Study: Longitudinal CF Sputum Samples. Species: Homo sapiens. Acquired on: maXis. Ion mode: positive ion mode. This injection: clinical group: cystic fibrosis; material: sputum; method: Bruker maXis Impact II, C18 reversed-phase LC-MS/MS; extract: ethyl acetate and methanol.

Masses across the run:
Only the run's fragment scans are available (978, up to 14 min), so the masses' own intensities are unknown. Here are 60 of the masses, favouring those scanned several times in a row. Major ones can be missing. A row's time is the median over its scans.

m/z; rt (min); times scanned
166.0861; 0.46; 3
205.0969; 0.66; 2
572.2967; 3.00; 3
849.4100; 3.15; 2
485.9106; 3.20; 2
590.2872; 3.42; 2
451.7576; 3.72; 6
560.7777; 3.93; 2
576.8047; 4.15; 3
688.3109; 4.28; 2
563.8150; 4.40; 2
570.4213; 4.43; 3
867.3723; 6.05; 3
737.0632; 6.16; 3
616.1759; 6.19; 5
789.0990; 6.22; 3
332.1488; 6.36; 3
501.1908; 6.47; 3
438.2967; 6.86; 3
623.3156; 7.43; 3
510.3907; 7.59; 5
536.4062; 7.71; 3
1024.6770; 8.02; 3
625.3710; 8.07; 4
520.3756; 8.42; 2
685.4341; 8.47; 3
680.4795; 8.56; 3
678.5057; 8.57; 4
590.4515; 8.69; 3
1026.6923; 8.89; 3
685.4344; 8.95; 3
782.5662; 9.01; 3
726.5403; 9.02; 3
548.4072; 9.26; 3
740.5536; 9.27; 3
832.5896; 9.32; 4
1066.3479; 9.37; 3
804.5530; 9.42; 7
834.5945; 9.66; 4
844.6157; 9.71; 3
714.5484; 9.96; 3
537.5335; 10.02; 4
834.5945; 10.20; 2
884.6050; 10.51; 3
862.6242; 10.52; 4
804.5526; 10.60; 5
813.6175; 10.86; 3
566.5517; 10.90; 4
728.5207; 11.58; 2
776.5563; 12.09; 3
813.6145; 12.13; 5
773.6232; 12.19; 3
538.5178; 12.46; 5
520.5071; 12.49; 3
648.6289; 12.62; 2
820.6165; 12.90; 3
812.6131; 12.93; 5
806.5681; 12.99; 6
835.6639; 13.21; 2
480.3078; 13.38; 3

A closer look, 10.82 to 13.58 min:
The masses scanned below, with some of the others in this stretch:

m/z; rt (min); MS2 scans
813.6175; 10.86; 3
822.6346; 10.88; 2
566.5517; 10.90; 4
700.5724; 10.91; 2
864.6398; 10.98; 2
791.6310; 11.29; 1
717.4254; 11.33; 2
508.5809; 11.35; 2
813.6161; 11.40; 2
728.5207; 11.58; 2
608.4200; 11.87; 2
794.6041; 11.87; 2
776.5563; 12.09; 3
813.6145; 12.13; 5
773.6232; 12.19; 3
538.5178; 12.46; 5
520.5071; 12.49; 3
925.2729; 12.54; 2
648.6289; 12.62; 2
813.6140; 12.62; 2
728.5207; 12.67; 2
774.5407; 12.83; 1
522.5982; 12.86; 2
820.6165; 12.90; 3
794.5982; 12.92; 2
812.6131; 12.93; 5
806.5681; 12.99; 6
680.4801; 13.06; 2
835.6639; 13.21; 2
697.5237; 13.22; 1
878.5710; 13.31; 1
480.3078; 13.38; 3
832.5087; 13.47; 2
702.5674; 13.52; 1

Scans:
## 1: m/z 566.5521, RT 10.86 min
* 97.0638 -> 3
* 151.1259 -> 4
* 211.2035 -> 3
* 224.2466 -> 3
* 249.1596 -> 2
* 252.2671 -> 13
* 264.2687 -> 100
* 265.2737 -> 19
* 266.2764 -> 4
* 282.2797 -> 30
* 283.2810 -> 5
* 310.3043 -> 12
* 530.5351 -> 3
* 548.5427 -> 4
Level 3: Cer 18:1;O2/18:0 | C36H71NO3 | [M+H]+.
Peak assignments:
- 282.2797 C18H36NO+
- 264.2687 C18H34N+
- 252.2671 C17H34N+

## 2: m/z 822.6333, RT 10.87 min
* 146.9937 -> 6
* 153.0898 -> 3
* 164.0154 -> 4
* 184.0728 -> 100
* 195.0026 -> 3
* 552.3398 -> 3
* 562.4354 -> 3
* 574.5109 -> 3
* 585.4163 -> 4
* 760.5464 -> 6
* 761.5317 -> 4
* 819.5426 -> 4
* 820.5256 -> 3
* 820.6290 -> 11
[M+H]+ of PC O-40:5, C48H88NO7P (rule-based lipid annotation). Only the total of carbons and double bonds is known.

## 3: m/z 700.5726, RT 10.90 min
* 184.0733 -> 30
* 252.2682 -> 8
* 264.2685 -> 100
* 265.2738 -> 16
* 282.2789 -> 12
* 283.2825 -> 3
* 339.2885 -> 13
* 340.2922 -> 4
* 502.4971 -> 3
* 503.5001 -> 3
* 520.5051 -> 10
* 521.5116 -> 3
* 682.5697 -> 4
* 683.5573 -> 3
The fragments point to hexosylceramide: HexCer 18:1;O2/16:0, C40H77NO8, [M+H]+.
Peak assignments:
- 339.2885 C21H39O3+
- 282.2789 C18H36NO+
- 264.2685 C18H34N+
- 252.2682 C17H34N+

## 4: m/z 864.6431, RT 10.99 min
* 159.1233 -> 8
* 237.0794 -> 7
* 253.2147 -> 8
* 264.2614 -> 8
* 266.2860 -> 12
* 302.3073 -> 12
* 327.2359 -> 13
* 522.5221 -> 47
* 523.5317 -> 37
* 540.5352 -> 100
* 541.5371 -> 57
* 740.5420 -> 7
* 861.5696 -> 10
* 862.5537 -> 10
Ion C46H90NO13+, likely [M+H]+ of C46H89NO13; structure open. Estimated probability 0.94. Likely class: Sphingolipids.
Peak assignments:
- 540.5352 C34H70NO3+
- 522.5221 C34H68NO2+
- 253.2147 C16H29O2+

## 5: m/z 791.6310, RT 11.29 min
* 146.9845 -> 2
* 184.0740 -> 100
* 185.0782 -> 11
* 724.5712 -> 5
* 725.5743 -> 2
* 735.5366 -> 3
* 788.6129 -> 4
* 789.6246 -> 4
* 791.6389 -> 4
Best ion formula, uncertain: C44H89NO8P+. The selected precursor is its M+1 isotope peak.

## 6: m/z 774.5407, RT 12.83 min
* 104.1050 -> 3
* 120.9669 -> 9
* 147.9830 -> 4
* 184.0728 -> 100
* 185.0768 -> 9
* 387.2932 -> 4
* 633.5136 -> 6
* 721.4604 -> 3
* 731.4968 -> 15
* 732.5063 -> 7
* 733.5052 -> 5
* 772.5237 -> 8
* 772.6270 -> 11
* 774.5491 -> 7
The ion is C45H77NO7P+. Estimated probability 0.92.
Peak assignments:
- 774.5491 C45H77NO7P+ precursor
- 731.4968 C43H72O7P+

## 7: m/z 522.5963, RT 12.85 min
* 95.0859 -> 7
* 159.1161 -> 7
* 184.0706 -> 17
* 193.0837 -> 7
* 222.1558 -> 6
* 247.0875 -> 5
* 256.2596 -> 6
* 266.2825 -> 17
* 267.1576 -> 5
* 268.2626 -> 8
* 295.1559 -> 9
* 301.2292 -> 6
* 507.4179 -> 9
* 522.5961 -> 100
By mass alone: 159.1161 C12H15+, 95.0859 C7H11+.

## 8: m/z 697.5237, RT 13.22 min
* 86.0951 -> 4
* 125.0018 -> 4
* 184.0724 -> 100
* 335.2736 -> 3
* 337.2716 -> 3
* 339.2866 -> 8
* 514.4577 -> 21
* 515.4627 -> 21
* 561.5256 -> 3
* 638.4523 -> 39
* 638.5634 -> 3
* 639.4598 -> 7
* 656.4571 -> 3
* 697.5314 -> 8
The ion is C37H75N2NaO6P+. Estimated probability 0.95.
Peak assignments:
- 697.5314 C37H75N2NaO6P+ precursor
- 638.4523 C34H66NNaO6P+
- 514.4577 C32H61NNaO2+
- 339.2866 C19H40NaO3+

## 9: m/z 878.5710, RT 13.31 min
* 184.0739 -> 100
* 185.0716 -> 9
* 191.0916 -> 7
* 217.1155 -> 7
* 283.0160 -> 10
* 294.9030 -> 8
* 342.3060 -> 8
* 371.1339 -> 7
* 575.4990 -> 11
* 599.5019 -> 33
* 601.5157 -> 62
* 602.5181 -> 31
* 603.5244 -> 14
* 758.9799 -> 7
Best ion formula, uncertain: C45H85NO13P+. This ion alone may not settle the call. Estimated probability 0.79.
Peak assignments:
- 601.5157 C39H69O4+
- 599.5019 C39H67O4+
- 371.1339 C17H23O9+
- 283.0160 C15H8O4P+
- 191.0916 C8H15O5+

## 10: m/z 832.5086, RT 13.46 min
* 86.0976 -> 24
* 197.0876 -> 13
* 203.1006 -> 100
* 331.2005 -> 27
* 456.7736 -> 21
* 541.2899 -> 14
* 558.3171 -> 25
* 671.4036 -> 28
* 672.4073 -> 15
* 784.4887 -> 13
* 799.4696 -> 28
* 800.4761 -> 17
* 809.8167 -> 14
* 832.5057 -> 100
Best ion formula, uncertain: C46H75NO10P+. A better scan would help confirm this.

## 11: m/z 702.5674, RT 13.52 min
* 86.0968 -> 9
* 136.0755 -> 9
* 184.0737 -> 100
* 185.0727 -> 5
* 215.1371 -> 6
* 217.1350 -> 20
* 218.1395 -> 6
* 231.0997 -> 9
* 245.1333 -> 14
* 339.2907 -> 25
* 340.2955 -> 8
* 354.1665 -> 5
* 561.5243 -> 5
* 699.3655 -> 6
By mass alone: 136.0755 C8H10NO+, 86.0968 C5H12N+.

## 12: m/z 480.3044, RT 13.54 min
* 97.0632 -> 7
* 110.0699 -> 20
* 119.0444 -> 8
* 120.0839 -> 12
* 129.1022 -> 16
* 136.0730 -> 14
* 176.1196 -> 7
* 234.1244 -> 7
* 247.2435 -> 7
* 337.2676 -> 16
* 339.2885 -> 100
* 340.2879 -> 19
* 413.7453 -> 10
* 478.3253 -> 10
By mass alone: 129.1022 C6H13N2O+.

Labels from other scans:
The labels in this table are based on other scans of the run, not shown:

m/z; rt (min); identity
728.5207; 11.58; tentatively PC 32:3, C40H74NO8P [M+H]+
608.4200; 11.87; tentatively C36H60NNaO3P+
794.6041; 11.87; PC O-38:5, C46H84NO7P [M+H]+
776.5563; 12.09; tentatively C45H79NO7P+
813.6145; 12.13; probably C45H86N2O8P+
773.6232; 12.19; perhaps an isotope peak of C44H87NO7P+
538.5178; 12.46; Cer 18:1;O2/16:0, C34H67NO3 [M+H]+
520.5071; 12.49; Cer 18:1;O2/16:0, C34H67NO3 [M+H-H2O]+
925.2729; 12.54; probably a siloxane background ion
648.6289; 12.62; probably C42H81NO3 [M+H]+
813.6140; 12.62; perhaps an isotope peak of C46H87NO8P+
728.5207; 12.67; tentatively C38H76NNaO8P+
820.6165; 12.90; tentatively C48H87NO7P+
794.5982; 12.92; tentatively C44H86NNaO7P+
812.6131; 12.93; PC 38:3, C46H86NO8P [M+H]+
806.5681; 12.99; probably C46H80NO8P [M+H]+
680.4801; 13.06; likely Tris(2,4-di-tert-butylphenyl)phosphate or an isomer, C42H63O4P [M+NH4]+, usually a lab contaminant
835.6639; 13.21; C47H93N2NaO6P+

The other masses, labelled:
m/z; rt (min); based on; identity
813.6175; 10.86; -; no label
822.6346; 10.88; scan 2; PC O-40:5, C48H88NO7P [M+H]+
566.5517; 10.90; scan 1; Cer 18:1;O2/18:0, C36H71NO3 [M+H]+
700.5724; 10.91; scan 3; HexCer 18:1;O2/16:0, C40H77NO8 [M+H]+
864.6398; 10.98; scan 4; probably C46H89NO13 [M+H]+
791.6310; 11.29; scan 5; perhaps an isotope peak of C44H89NO8P+
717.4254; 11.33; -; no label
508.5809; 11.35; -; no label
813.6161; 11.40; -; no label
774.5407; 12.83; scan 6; C45H77NO7P+
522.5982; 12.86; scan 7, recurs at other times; no label (perhaps background, or a peak's tail)
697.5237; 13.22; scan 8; C37H75N2NaO6P+
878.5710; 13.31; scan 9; tentatively C45H85NO13P+
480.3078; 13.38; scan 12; no label
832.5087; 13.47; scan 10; tentatively C46H75NO10P+
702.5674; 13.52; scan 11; no label